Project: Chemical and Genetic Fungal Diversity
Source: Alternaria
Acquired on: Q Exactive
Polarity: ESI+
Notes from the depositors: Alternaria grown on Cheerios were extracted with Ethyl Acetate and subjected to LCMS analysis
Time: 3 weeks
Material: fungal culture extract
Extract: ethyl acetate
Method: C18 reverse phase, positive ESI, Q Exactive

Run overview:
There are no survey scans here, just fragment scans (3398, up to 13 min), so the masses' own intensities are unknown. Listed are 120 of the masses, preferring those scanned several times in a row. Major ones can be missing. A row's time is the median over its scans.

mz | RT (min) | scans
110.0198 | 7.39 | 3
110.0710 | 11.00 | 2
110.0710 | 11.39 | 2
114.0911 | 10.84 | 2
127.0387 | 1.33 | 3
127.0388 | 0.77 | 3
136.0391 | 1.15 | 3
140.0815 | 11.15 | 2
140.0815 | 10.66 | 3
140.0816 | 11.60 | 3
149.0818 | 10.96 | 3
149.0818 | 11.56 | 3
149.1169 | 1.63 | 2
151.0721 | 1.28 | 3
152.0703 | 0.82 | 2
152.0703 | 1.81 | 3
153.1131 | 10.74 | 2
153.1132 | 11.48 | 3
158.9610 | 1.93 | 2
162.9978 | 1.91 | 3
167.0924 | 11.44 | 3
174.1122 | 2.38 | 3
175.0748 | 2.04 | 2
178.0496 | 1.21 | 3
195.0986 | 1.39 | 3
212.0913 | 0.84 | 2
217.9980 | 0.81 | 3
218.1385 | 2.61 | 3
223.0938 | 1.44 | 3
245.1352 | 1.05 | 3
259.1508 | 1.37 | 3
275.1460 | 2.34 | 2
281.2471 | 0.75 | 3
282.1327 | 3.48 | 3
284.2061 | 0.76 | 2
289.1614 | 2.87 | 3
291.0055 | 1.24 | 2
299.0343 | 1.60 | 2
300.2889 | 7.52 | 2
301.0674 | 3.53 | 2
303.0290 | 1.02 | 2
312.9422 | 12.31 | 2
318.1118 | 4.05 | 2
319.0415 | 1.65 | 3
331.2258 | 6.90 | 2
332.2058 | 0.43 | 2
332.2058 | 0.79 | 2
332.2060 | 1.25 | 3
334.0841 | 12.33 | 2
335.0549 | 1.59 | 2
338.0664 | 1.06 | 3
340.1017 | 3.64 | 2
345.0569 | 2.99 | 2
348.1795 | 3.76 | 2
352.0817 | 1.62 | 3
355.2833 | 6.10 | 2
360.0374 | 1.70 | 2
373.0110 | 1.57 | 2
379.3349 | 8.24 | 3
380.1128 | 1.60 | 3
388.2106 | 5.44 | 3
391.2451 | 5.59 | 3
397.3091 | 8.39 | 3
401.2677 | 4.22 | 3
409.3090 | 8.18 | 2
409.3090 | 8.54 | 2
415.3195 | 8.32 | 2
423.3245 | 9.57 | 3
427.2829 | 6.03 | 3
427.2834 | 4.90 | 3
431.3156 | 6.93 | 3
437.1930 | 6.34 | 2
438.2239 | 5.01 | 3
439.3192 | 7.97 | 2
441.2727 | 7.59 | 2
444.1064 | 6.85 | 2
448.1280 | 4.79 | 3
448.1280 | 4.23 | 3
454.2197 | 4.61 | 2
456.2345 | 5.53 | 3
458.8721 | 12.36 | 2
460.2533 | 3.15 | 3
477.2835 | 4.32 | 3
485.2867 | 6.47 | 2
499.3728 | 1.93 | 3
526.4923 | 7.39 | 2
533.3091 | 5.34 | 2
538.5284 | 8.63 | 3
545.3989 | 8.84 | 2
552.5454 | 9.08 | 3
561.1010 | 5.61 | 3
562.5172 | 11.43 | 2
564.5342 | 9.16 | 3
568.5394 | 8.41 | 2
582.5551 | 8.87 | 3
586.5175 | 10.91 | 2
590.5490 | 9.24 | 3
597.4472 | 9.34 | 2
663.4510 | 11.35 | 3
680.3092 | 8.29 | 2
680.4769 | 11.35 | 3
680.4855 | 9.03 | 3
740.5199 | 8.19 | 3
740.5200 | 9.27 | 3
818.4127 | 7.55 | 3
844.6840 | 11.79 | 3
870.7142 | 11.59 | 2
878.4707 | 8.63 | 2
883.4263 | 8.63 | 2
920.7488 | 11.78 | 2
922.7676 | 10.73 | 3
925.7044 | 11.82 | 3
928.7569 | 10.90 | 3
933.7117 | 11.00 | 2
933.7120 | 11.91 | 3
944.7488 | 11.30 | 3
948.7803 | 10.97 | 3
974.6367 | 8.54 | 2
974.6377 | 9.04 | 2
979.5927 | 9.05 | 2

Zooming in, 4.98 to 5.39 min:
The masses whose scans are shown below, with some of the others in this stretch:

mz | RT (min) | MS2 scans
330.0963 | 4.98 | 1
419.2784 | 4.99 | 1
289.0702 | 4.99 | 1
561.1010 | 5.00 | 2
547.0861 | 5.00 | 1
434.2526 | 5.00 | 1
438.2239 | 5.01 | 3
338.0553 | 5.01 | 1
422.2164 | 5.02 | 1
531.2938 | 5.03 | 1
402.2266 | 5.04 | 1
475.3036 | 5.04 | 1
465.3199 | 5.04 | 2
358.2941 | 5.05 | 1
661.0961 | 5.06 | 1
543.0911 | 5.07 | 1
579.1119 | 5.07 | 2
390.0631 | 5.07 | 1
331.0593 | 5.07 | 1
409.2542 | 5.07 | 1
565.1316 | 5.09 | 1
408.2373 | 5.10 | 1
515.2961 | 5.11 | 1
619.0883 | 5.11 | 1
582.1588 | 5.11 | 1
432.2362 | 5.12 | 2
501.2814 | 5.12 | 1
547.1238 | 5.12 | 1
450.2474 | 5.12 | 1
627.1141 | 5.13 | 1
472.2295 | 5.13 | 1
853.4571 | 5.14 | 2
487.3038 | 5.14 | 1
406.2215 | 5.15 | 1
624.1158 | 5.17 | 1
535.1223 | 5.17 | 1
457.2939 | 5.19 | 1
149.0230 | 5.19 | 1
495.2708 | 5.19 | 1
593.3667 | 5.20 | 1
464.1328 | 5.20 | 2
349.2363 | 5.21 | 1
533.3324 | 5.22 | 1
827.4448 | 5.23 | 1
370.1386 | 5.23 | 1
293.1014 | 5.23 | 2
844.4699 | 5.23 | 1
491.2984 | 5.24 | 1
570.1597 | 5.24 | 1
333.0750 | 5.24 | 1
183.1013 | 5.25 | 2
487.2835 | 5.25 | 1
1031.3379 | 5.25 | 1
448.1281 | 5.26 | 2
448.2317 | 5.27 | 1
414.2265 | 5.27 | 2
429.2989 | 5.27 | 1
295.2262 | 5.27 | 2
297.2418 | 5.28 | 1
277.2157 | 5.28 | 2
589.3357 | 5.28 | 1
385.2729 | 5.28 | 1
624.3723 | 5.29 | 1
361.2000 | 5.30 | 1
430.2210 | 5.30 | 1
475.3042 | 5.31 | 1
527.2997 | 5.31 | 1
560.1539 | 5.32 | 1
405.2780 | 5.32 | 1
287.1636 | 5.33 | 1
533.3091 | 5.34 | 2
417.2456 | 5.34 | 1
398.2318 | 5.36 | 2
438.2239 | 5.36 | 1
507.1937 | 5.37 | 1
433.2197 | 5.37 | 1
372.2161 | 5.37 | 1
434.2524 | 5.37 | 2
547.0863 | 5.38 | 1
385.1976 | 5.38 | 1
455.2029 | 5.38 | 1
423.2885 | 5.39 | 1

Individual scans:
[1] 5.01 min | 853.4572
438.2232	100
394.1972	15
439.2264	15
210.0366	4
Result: Tentative composition C48H66N2NaO10+. This ion alone may not settle the call.

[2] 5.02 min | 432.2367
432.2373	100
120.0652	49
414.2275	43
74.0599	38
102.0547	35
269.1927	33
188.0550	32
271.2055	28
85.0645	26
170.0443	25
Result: Tentative composition C24H34NO6+.

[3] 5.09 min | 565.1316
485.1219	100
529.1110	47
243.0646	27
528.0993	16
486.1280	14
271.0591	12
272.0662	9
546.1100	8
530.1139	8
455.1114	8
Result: Likely formula C29H24O12 ([M+H]+, ion C29H25O12+).
Chance of each structure for C29H24O12 [M+H]+:
  COc1cc(O)c(C(=O)O)c(-c2c(C)cc(O)c(O)c2-c2c(O)c(O)cc(C)c2-c2cc(O)cc(O)c2C(=O)O)c1 (in silico) 13%
  not listed 87%

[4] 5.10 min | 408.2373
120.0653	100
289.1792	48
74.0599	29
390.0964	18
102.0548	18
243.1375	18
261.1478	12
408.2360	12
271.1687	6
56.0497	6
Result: Assigned ions: 289.1792 C18H25O3+, 261.1478 C16H21O3+, 243.1375 C16H19O2+, 120.0653 C4H10NO3+, 102.0548 C4H8NO2+, 74.0599 C3H8NO+. Likely formula C22H33NO6 ([M+H]+, ion C22H34NO6+).

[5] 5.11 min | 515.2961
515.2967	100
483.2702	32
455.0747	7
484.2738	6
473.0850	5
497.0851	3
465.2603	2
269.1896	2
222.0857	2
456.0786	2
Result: Fragments: 483.2702 C27H40NaO6+, 269.1896 C19H25O+. Likely formula C28H44O7 ([M+Na]+, ion C28H44NaO7+).

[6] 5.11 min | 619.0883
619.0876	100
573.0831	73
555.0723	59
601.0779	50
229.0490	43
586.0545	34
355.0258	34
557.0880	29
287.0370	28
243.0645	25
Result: Ion C19H23F3N4O14P+; neutral C19H22F3N4O14P, RDBE 10; structure open.

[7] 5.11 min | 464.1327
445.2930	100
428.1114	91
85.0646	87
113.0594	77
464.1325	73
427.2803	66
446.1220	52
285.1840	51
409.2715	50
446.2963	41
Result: Losses from the precursor: H2O to 446.1220, 2 H2O to 428.1114. Likely formula C25H21NO8 ([M+H]+, ion C25H22NO8+).

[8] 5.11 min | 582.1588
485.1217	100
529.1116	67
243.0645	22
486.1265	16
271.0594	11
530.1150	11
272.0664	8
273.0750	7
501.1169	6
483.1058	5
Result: Elutes with scan 3, and the two masses fit one molecule, C29H24O12, as [M+H]+ there and [M+NH4]+ here. So this ion is probably C29H28NO12+.

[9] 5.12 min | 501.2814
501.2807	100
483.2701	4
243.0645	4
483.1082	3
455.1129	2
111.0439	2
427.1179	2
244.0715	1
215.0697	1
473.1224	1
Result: Losses from the precursor: H2O to 483.2701. Small ions: 111.0439 C6H7O2+.

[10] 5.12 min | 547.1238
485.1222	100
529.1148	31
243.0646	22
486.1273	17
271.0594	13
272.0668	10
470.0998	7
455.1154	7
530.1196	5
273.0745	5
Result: Losses from the precursor: H2O to 529.1148. Assigned ions: 485.1222 C28H21O8+, 271.0594 C15H11O5+, 243.0646 C14H11O4+. Likely formula C29H22O11 ([M+H]+, ion C29H23O11+).

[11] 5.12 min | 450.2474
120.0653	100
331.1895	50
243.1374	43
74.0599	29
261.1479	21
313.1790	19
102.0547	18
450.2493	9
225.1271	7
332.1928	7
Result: Likely formula C24H35NO7 ([M+H]+, ion C24H36NO7+).

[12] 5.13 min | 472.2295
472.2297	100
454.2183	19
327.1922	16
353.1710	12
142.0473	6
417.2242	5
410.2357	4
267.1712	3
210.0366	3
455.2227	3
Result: Appears at about the same time as scan 11, and together they fit one molecule, C24H35NO7, as [M+H]+ there and [M+Na]+ here. The ion is then C24H35NNaO7+.

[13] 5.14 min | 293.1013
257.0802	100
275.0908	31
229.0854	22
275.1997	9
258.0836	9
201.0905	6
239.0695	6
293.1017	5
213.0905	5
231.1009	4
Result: C15H16O6, [M+H]+: Altenuene or an isomer (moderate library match). COc1cc(O)c2c(c1)C1=CC(O)C(O)CC1(C)OC2=O. Compound class: Organoheterocyclic compounds > Benzopyrans.

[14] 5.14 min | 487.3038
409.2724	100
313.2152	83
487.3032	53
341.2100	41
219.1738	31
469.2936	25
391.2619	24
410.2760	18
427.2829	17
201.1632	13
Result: The ion is C29H43O6+.

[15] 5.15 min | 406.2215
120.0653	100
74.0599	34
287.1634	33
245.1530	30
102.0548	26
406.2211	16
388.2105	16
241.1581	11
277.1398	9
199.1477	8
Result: Likely formula C22H31NO6 ([M+H]+, ion C22H32NO6+). Likely class: Carboxylic acids and derivatives.

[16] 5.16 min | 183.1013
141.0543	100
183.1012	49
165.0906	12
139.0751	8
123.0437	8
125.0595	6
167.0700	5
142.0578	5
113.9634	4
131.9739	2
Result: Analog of 2-Methyl-5-(prop-1-en-2-yl)cyclohex-3-enone (C=C(C)C1C=CC(C)C(=O)C1); mass difference +31.9898, +O2. Ion C10H15O3+, neutral C10H14O3. Probably two more oxygens; the site is not known. The scaffold is a hypothesis.

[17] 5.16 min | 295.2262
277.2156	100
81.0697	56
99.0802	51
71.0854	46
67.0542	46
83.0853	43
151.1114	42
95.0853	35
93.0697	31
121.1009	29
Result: Losses from the precursor: H2O to 277.2156. Tentatively the lipid FA 18:3;O (C18H30O3, [M+H]+).

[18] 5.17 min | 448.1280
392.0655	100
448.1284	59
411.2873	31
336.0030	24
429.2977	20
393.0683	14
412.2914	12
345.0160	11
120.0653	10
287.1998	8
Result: Losses from the precursor: C4H8 to 392.0655. Small ions: 120.0653 C4H10NO3+.

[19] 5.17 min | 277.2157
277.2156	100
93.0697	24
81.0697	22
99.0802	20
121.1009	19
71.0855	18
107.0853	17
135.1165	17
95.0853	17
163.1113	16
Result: Peaks explained: 93.0697 C7H9+, 81.0697 C6H9+. The ion is C18H29O2+.

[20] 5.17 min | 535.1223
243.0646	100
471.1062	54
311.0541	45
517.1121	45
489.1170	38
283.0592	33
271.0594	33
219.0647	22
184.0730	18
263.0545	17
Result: The ion is C28H23O11+.

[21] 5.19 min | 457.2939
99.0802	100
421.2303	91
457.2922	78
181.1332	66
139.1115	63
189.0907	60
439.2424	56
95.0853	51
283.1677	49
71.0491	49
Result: The ion is C28H41O5+.

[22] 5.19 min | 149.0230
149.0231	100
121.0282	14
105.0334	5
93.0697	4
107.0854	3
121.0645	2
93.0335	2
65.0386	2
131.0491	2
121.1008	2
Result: The ion is C8H5O3+.

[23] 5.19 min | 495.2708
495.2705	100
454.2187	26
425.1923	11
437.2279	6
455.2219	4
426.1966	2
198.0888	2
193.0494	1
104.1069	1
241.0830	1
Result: Likely formula C28H40O6 ([M+Na]+, ion C28H40NaO6+).

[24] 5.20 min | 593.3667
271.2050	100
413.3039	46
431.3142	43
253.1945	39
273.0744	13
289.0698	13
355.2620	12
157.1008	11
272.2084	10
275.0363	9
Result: Likely formula C33H52O9 ([M+H]+, ion C33H53O9+). Likely class: Steroids and steroid derivatives.

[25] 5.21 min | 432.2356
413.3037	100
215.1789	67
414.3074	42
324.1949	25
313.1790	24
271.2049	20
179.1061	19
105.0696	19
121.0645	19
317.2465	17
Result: Tentative composition C24H34NO6+. A better scan would help confirm this.

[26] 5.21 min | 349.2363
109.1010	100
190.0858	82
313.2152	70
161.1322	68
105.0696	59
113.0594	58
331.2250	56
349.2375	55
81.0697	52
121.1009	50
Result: Losses from the precursor: H2O to 331.2250, 2 H2O to 313.2152. Likely formula C21H32O4 ([M+H]+, ion C21H33O4+). Likely class: Prenol lipids.

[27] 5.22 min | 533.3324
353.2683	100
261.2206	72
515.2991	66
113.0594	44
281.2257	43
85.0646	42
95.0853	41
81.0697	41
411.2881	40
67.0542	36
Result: Losses from the precursor: C6H12O6 to 353.2683. Likely formula C27H48O10 ([M+H]+, ion C27H49O10+). A better scan would help confirm this.

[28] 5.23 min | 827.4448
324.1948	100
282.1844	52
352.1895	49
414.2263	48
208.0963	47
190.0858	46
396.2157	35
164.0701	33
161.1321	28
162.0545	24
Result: Peaks explained: 414.2263 C24H32NO5+, 352.1895 C22H26NO3+, 324.1948 C21H26NO2+, 282.1844 C19H24NO+. Tentative composition C48H63N2O10+.

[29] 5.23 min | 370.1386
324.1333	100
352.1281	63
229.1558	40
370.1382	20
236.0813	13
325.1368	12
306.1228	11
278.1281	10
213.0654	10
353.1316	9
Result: Assigned product ions: 352.1281 C19H18N3O4+, 324.1333 C18H18N3O3+. Likely formula C19H19N3O5 ([M+H]+, ion C19H20N3O5+).

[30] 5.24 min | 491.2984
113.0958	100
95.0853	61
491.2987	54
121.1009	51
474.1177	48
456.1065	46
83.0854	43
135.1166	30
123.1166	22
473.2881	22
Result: The ion is C28H43O7+.

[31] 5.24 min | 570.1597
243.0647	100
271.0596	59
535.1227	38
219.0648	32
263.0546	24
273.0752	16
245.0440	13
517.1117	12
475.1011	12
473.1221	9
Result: Likely formula C28H24O12 ([M+NH4]+, ion C28H28NO12+).

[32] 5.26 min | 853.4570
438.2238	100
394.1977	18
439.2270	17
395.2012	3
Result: Tentative composition C48H66N2NaO10+. This ion alone may not settle the call.

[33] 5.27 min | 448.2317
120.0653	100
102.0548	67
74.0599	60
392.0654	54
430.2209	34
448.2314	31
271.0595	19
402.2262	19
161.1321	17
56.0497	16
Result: Likely formula C24H33NO7 ([M+H]+, ion C24H34NO7+).

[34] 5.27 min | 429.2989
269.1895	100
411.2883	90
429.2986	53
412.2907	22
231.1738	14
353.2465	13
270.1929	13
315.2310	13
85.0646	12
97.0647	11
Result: The ion is C27H41O4+.

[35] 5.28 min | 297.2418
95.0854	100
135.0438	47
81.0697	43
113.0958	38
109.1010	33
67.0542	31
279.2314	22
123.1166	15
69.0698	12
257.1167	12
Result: The ion is C18H33O3+.

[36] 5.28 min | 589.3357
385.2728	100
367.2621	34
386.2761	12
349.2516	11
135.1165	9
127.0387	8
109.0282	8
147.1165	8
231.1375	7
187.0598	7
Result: Assigned ions: 385.2728 C25H37O3+, 367.2621 C25H35O2+, 349.2516 C25H33O+, 135.1165 C10H15+, 127.0387 C6H7O3+, 109.0282 C6H5O2+. Likely formula C33H48O9 ([M+H]+, ion C33H49O9+).

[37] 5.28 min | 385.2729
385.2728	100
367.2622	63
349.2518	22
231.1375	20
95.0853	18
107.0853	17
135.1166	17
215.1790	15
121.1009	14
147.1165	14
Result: The ion is C25H37O3+.

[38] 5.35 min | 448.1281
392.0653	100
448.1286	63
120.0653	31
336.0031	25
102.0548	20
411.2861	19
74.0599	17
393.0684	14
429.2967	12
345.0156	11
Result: Losses from the precursor: C4H8 to 392.0653. Small ions: 120.0653 C4H10NO3+, 102.0548 C4H8NO2+, 74.0599 C3H8NO+.

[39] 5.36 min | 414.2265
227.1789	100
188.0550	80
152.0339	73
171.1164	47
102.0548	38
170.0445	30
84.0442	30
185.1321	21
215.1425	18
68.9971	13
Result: The ion is C24H32NO5+.

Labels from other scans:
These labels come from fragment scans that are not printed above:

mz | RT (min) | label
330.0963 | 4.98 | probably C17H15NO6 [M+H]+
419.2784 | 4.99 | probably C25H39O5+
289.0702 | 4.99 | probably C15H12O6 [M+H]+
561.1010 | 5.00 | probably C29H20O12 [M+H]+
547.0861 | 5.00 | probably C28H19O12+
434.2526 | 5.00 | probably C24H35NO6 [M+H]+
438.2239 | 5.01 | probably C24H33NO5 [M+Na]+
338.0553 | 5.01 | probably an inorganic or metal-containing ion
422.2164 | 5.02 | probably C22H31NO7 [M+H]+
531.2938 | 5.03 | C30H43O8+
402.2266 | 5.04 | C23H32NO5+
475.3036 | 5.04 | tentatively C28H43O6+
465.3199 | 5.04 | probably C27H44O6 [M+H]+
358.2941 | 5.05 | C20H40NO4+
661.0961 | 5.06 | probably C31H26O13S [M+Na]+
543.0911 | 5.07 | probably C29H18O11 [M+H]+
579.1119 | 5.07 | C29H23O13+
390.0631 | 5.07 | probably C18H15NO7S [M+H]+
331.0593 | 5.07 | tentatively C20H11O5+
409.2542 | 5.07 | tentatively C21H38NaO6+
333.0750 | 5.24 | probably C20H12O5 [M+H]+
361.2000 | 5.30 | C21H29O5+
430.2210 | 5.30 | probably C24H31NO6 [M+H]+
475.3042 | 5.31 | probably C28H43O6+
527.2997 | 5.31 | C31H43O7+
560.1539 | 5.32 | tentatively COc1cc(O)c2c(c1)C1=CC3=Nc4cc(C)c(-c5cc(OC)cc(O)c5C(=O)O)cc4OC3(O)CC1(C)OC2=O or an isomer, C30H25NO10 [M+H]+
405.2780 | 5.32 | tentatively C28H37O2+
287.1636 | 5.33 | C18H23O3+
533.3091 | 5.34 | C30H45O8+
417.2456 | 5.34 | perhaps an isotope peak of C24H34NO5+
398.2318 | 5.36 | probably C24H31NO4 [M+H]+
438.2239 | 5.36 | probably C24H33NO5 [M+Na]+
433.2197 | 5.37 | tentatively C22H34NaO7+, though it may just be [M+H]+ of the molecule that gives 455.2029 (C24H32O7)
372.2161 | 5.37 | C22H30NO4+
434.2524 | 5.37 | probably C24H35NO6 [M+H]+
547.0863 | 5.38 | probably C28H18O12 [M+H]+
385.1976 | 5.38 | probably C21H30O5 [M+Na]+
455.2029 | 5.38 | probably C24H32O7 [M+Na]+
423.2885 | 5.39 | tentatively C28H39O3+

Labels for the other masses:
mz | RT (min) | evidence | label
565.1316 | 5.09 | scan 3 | probably C29H24O12 [M+H]+
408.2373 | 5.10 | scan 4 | probably C22H33NO6 [M+H]+
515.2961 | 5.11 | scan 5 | probably C28H44O7 [M+Na]+
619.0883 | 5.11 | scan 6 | C19H23F3N4O14P+
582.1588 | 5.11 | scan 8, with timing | probably [M+NH4]+ of the molecule that gives 565.1316 (C29H24O12)
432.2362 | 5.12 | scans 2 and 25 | tentatively C24H34NO6+
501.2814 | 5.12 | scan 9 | no label
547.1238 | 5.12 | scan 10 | probably C29H22O11 [M+H]+
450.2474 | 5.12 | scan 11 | probably C24H35NO7 [M+H]+
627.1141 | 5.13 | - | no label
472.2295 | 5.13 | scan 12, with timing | probably [M+Na]+ of the molecule that gives 450.2474 (C24H35NO7)
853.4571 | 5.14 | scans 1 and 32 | tentatively C48H66N2NaO10+
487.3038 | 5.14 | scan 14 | C29H43O6+
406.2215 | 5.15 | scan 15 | probably C22H31NO6 [M+H]+
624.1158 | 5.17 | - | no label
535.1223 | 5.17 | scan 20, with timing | probably [M+H-H2O]+ of the molecule that gives 570.1597 (C28H24O12)
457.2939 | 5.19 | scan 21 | C28H41O5+
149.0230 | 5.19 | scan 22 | C8H5O3+
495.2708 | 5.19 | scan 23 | probably C28H40O6 [M+Na]+
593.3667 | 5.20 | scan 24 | probably C33H52O9 [M+H]+
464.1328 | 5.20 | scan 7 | probably C25H21NO8 [M+H]+
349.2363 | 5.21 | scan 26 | probably C21H32O4 [M+H]+
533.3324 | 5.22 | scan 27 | probably C27H48O10 [M+H]+
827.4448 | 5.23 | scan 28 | tentatively C48H63N2O10+
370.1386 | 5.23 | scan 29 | probably C19H19N3O5 [M+H]+
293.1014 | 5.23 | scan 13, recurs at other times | tentatively Altenuene or an isomer, C15H16O6 [M+H]+ (perhaps background, or a peak's tail)
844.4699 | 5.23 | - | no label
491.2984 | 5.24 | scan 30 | C28H43O7+
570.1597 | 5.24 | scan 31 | probably C28H24O12 [M+NH4]+
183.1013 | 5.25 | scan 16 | C10H15O3+
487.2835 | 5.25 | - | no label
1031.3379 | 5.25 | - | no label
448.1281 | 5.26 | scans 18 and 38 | no label
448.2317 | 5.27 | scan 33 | probably C24H33NO7 [M+H]+
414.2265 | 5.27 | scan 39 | C24H32NO5+
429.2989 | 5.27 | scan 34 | C27H41O4+
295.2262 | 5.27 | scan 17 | tentatively FA 18:3;O, C18H30O3 [M+H]+
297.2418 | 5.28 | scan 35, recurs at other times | C18H33O3+ (perhaps background, or a peak's tail)
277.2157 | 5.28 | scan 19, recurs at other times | C18H29O2+ (perhaps background, or a peak's tail)
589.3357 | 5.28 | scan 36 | probably C33H48O9 [M+H]+
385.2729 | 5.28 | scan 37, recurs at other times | C25H37O3+ (perhaps background, or a peak's tail)
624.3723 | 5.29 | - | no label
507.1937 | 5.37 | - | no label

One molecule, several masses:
- At 5.09 min, 2 masses probably come from one molecule, C29H24O12: 565.1316 [M+H]+ and 582.1588 [M+NH4]+.
- At 5.12 min, 2 masses probably come from one molecule, C24H35NO7: 450.2474 [M+H]+ and 472.2295 [M+Na]+.
- At 5.24 min, 2 masses probably come from one molecule, C28H24O12: 570.1597 [M+NH4]+ and 535.1223 [M+H-H2O]+.